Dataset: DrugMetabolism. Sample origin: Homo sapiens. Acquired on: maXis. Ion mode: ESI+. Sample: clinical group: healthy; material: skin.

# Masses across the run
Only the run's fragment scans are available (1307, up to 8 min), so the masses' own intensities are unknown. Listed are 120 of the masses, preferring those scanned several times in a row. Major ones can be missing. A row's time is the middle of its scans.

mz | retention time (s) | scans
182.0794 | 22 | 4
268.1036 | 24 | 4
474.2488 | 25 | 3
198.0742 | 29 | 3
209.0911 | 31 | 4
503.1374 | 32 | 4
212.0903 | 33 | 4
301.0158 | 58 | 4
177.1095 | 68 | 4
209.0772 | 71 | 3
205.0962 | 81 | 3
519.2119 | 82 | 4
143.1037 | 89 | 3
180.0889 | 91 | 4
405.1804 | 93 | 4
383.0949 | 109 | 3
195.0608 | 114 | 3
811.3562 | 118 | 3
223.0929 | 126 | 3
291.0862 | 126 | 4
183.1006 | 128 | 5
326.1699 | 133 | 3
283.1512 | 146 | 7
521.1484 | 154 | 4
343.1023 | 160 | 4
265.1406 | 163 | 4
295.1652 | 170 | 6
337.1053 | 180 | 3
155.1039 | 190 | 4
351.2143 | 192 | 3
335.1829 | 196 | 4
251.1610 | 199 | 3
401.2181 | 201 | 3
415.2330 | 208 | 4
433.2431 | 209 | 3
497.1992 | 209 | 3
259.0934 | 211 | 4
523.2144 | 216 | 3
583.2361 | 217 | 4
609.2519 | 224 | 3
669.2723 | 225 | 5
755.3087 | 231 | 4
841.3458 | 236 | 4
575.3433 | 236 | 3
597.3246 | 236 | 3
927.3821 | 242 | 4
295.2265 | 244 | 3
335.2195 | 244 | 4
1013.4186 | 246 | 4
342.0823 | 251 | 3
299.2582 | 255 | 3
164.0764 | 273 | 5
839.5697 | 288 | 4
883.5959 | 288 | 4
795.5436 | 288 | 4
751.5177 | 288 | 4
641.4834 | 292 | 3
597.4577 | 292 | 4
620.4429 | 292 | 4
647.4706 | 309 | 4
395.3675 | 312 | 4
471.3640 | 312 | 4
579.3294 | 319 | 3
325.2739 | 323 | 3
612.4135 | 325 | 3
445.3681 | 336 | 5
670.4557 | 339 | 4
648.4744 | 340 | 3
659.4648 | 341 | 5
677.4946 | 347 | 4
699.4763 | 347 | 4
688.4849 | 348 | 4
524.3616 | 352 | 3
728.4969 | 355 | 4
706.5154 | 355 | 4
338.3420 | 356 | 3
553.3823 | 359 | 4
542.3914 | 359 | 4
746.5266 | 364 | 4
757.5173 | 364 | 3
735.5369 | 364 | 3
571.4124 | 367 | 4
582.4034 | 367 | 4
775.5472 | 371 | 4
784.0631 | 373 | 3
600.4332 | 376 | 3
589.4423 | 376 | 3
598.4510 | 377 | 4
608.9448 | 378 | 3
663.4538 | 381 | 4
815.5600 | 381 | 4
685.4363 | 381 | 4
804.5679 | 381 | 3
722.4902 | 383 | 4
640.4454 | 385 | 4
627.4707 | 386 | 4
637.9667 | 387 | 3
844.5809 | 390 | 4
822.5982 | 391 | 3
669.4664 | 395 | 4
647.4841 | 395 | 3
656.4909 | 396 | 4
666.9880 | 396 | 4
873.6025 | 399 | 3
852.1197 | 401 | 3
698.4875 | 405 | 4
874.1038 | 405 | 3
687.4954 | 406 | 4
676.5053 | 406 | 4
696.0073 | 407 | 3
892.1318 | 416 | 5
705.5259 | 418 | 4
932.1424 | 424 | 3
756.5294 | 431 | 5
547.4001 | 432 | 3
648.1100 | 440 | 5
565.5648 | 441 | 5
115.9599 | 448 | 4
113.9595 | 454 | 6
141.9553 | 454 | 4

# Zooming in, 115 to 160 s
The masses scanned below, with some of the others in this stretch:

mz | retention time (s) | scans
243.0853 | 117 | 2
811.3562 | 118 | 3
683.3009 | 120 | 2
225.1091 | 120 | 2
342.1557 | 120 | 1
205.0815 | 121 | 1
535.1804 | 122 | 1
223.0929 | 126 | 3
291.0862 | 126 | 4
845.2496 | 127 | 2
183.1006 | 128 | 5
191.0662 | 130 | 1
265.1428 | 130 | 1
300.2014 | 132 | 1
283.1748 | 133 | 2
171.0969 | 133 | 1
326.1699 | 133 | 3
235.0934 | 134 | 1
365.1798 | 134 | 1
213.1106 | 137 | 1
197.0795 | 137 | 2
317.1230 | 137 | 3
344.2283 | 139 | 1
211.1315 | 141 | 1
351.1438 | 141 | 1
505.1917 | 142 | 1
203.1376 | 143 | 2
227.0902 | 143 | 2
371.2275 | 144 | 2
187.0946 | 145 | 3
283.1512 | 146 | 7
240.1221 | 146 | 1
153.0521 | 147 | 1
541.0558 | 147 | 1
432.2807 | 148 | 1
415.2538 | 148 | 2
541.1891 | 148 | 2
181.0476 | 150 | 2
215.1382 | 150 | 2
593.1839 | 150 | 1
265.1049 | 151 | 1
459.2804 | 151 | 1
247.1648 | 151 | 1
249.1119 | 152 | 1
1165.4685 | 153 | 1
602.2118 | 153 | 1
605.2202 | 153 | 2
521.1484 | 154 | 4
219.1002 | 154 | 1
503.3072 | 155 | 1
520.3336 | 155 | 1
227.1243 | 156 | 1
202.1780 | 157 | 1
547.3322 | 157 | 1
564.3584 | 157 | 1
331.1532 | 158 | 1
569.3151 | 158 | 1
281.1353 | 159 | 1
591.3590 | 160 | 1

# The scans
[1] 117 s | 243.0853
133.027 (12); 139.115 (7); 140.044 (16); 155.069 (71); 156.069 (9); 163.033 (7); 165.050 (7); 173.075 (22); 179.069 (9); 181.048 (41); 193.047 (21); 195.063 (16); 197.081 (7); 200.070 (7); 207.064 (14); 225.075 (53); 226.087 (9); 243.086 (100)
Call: Composition C11H15O6+; not identified further.
Chance of each structure for C11H14O6 [M+H]+: 2,3-dihydroxy-1-(4-hydroxy-3,5-dimethoxyphenyl)propan-1-one, COc1cc(C(=O)C(O)CO)cc(OC)c1O 0.31 | COc1cc(C(=O)C(O)CO)cc(CO)c1O 0.06 | 3,3-dihydroxy-1-(4-hydroxy-3,5-dimethoxyphenyl)propan-1-one, COc1cc(C(=O)CC(O)O)cc(OC)c1O 0.06 | other 0.57
Assigned peaks: 133.027 C8H5O2+ | 155.069 C8H11O3+ (loss of C3H4O3) | 179.069 C10H11O3+ (loss of CH2O2 + H2O) | 181.048 C9H9O4+ (loss of C2H6O2) | 195.063 C10H11O4+ (loss of CH4O2) | 197.081 C10H13O4+ (loss of CH2O2) | 207.064 C11H11O4+ (loss of 2 H2O) | 225.075 C11H13O5+ (loss of H2O) | 243.086 C11H15O6+ (precursor)

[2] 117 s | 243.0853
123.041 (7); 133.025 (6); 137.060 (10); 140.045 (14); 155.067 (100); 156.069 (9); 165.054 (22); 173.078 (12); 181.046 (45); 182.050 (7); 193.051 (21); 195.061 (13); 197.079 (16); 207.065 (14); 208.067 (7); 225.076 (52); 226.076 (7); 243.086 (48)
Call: Composition C11H15O6+; not identified further. This scan alone may not settle the call.

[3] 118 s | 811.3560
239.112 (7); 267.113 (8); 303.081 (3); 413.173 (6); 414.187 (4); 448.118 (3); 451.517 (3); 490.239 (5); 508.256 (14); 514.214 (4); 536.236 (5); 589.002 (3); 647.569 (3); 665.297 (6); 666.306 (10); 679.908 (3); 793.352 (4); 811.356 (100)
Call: Precursor loses C6H10O4 to 665.297. Formula: undetermined. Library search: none.

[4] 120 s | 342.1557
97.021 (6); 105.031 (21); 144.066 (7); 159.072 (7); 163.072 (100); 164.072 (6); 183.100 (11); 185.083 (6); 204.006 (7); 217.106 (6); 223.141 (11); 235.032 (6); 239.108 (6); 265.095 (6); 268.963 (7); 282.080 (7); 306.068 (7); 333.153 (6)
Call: Best ion formula, uncertain: C16H24NO7+. This spectrum alone may not be enough to confirm it. Much of the strong signal is not assigned to this ion.

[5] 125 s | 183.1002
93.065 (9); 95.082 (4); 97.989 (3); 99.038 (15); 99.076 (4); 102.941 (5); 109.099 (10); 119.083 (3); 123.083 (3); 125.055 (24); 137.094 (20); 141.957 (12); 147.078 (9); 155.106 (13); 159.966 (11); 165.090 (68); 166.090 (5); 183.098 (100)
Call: Precursor loses H2O to 165.090, CO to 155.106, CH2O2 to 137.094, C2H2O3 to 109.099. Formula: undetermined. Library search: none.

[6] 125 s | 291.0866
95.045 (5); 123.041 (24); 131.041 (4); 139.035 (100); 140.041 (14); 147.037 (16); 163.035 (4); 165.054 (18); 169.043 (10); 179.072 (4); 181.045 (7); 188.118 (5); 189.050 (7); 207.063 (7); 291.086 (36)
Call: Composition C15H15O6+; not identified further. This scan alone may not settle the call. Much of the strong signal is not assigned to this ion.

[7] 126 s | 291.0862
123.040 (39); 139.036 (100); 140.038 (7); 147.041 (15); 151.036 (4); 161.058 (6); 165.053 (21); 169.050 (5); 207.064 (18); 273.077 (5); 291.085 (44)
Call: Composition C15H15O6+; not identified further. This scan alone may not settle the call. Much of the strong signal is not assigned to this ion.

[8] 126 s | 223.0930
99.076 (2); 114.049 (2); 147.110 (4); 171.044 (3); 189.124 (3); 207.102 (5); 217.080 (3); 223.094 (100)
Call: Composition C10H16NaO4+; not identified further. This scan alone may not settle the call.

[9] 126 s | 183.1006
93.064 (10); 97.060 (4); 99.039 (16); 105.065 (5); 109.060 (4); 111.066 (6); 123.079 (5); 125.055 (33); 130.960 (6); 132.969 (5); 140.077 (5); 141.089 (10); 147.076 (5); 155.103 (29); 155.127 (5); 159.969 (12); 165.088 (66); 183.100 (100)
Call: Best ion formula, uncertain: C10H15O3+.

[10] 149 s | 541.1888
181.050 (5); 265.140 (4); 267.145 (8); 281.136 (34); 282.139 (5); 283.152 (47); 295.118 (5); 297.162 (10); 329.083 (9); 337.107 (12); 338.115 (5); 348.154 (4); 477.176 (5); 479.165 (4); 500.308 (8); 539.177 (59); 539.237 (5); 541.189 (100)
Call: Likely formula C23H34O13 ([M+Na]+, ion C23H34NaO13+). Another ion of the same compound would help confirm this.
Assigned peaks: 181.050 C9H9O4+ | 267.145 C11H23O7+ | 295.118 C15H19O6+ | 477.176 C22H30NaO10+ (loss of CH2O2 + H2O) | 541.189 C23H34NaO13+ (precursor)

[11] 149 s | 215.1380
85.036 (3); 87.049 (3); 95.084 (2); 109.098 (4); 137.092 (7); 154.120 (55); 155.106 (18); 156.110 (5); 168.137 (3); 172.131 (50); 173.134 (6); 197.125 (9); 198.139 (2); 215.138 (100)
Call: [M+H]+ of C10H18N2O3; best candidate, uncertain: Dethiobiotin, CC1NC(=O)NC1CCCCCC(=O)O. This scan alone may not settle the call.
Chance of each structure for C10H18N2O3 [M+H]+: Dethiobiotin, CC1NC(=O)NC1CCCCCC(=O)O 0.69 | other 0.31
Assigned peaks: 95.084 C7H11+ | 137.092 C4H13N2O3+ (loss of C6H6) | 154.120 C9H16NO+ (loss of CH3NO2) | 155.106 C9H15O2+ (loss of CH4N2O) | 215.138 C10H19N2O3+ (precursor)

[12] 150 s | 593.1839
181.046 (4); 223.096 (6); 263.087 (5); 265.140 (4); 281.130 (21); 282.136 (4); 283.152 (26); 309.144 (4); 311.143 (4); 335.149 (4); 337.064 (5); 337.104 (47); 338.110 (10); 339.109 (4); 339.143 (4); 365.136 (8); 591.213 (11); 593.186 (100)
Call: Likely formula C26H34O14 ([M+Na]+, ion C26H34NaO14+). Another ion of the same compound would help confirm this.
Assigned peaks: 181.046 C7H10NaO4+ | 223.096 C12H15O4+ | 335.149 C18H23O6+ | 337.064 C17H14NaO6+ | 337.104 C18H18NaO5+ | 365.136 C20H22NaO5+ | 593.186 C26H34NaO14+ (precursor)

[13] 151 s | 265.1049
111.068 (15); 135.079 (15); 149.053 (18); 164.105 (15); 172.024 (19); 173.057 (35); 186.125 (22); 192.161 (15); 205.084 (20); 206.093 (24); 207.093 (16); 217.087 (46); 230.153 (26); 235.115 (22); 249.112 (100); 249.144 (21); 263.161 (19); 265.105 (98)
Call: Composition C14H17O5+; not identified further. This scan alone may not settle the call.

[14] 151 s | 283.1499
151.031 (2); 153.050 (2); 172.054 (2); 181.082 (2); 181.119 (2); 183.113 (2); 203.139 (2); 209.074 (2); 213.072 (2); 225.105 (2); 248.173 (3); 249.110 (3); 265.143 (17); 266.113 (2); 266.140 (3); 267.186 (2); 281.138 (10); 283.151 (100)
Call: Best ion formula, uncertain: C13H24NaO5+. This scan alone may not settle the call.

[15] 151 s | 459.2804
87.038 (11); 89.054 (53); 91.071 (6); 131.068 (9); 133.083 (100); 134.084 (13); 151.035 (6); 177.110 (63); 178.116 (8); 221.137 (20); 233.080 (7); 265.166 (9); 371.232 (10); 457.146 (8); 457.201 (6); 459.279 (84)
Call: Composition C20H43O11+; not identified further. Much of the strong signal is not assigned to this ion.

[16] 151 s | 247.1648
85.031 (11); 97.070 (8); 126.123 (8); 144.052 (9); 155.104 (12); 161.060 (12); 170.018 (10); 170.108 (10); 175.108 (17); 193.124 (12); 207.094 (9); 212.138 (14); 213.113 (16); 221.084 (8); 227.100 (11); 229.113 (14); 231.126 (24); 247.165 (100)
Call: Formula: undetermined. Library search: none.

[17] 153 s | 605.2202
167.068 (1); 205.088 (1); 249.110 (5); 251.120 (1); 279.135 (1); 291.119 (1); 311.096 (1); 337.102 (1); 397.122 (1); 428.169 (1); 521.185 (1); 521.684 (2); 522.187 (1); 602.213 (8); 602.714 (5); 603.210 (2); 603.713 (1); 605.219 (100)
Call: Composition C28H38NaO13+; not identified further.

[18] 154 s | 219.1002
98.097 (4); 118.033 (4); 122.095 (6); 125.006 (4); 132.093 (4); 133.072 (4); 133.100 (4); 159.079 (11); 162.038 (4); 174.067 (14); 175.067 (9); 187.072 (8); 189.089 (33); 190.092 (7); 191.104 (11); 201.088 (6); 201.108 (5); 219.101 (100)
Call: Composition C13H15O3+; not identified further. This scan alone may not settle the call.

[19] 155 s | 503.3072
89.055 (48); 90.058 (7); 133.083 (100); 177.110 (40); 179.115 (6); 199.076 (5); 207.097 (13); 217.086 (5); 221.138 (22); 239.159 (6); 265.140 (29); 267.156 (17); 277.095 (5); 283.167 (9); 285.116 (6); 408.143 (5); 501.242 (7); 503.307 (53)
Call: Best ion formula, uncertain: C22H47O12+.

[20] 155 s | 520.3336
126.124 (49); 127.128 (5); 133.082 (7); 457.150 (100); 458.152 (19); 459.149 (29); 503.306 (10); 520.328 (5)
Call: Best ion formula, uncertain: C22H50NO12+. Much of the strong signal is not assigned to this ion.

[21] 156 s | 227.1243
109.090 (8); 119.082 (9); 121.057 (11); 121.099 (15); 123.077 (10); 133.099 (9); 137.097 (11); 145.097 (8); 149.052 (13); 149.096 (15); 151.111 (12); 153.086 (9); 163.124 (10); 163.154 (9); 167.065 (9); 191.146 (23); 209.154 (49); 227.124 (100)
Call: Precursor loses HCl to 191.146. By mass alone: 163.154 C6H19N4O+, 137.097 C9H13O+. Formula: undetermined. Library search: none.

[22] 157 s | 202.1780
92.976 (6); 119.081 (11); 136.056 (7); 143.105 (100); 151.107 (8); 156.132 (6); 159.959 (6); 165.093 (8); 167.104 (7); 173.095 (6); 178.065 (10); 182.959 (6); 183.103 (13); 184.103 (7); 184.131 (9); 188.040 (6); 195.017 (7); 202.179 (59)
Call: Composition C11H24NO2+; not identified further. This scan alone may not settle the call.
Chance of each structure for C11H24NO2 [M]+: Hexanoylcholine, CCCCCC(=O)OCC[N+](C)(C)C 0.17 | 2-(2,3-dimethylbutanoyloxy)ethyl-trimethylazanium, CC(C)C(C)C(=O)OCC[N+](C)(C)C 0.04 | other 0.79
Assigned peaks: 143.105 C8H15O2+ (loss of C3H9N) | 202.179 C11H24NO2+ (precursor)

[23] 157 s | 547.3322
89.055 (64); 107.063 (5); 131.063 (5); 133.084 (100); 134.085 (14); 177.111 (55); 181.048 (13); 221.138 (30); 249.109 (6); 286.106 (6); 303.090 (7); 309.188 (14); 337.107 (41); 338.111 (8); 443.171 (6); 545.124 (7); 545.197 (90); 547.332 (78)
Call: [M+H]+ of C24H50O13, probably dodecaethylene glycol, OCCOCCOCCOCCOCCOCCOCCOCCOCCOCCOCCOCCO.
Chance of each structure for C24H50O13 [M+H]+: dodecaethylene glycol, OCCOCCOCCOCCOCCOCCOCCOCCOCCOCCOCCOCCO 0.83 | other 0.17
Assigned peaks: 133.084 C6H13O3+ | 177.111 C8H17O4+ | 181.048 C9H9O4+ | 221.138 C10H21O5+ | 249.109 C14H17O4+ | 303.090 C9H19O11+ | 309.188 C14H29O7+ | 547.332 C24H51O13+ (precursor)

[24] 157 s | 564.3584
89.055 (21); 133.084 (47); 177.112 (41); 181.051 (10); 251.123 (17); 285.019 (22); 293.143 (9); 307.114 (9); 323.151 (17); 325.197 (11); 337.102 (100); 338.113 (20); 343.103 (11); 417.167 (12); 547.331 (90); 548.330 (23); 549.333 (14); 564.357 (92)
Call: Appears at about the same time as scan 23, and the two masses fit one molecule, C24H50O13, as [M+H]+ there and [M+NH4]+ here. The ion is then C24H54NO13+.

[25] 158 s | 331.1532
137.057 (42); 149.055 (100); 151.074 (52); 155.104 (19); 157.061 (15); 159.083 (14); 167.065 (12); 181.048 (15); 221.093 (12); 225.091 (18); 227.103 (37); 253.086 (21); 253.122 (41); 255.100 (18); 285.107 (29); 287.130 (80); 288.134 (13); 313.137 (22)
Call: Best ion formula, uncertain: C19H23O5+. This scan alone may not settle the call. Much of the strong signal is not assigned to this ion.

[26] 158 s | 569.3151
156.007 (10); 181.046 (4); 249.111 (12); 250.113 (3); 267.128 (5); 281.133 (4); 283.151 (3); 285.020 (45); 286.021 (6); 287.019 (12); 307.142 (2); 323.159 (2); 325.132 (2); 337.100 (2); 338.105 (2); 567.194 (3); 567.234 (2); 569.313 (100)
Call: Elutes with scan 23, and together they fit one molecule, C24H50O13, as [M+H]+ there and [M+Na]+ here. [M+Na]+ of C24H50O13, probably dodecaethylene glycol, OCCOCCOCCOCCOCCOCCOCCOCCOCCOCCOCCOCCO. Another ion of the same compound would help confirm this.
Assigned peaks: 337.100 C9H21O13+ | 569.313 C24H50NaO13+ (precursor)

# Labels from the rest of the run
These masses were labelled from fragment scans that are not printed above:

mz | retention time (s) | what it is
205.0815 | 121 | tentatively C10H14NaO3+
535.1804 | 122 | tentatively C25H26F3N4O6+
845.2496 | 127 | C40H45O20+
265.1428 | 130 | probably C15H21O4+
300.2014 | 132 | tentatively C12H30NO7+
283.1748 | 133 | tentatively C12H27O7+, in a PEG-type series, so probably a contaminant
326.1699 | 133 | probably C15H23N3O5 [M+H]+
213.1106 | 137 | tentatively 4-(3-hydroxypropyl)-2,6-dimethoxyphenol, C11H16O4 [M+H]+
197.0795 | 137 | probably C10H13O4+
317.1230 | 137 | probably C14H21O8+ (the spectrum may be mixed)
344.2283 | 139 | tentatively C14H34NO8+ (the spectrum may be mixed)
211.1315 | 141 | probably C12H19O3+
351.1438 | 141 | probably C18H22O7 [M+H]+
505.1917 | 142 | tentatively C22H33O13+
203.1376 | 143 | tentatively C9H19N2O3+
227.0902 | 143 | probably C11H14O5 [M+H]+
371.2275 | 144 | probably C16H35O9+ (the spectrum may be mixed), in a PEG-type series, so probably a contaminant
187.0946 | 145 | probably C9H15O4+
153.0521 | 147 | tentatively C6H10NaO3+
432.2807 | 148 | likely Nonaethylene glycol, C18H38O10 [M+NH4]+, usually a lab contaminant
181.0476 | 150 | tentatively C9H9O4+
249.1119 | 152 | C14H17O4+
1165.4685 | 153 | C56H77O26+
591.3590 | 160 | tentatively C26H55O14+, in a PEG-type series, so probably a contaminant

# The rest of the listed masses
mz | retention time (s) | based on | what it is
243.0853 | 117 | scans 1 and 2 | C11H15O6+
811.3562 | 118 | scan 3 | unknown
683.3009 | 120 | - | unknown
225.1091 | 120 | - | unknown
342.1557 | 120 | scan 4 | tentatively C16H24NO7+ (the spectrum may be mixed)
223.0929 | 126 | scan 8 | probably C10H16NaO4+
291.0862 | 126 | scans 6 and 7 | probably C15H15O6+ (the spectrum may be mixed)
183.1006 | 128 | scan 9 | tentatively C10H15O3+
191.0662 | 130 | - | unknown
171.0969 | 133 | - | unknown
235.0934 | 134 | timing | probably [M+Na]+ of the molecule that gives 213.1106 (tentatively 4-(3-hydroxypropyl)-2,6-dimethoxyphenol)
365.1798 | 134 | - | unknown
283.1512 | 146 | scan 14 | tentatively C13H24NaO5+
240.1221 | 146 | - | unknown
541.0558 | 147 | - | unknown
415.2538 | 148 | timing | probably [M+H]+ of the molecule that gives 432.2807 (likely Nonaethylene glycol), usually a lab contaminant
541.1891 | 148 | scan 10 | probably C23H34O13 [M+Na]+
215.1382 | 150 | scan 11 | tentatively Dethiobiotin, C10H18N2O3 [M+H]+
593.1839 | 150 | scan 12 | probably C26H34O14 [M+Na]+
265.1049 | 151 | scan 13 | probably C14H17O5+
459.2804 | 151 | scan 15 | probably C20H43O11+ (the spectrum may be mixed), in a PEG-type series, so probably a contaminant
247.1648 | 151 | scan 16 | unknown
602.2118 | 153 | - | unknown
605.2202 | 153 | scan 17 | probably C28H38NaO13+
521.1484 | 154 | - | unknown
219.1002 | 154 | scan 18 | probably C13H15O3+
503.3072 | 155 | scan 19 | tentatively C22H47O12+, in a PEG-type series, so probably a contaminant
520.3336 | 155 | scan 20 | tentatively C22H50NO12+ (the spectrum may be mixed)
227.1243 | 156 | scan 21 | unknown
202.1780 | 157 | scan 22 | probably C11H24NO2+
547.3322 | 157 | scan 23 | likely dodecaethylene glycol, C24H50O13 [M+H]+, usually a lab contaminant
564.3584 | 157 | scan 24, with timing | probably [M+NH4]+ of the molecule that gives 547.3322 (likely dodecaethylene glycol), usually a lab contaminant
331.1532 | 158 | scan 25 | tentatively C19H23O5+ (the spectrum may be mixed)
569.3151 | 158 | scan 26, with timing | probably [M+Na]+ of the molecule that gives 547.3322 (likely dodecaethylene glycol), usually a lab contaminant
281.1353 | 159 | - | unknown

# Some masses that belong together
- At 137 s, 2 masses probably come from one molecule, tentatively 4-(3-hydroxypropyl)-2,6-dimethoxyphenol (C11H16O4): 213.1106 [M+H]+ and 235.0934 [M+Na]+.
- At 148 s, 2 masses probably come from one molecule, likely Nonaethylene glycol (C18H38O10), usually a lab contaminant: 432.2807 [M+NH4]+ and 415.2538 [M+H]+.
- At 157 s, 3 masses probably come from one molecule, likely dodecaethylene glycol (C24H50O13), usually a lab contaminant: 547.3322 [M+H]+, 569.3151 [M+Na]+ and 564.3584 [M+NH4]+.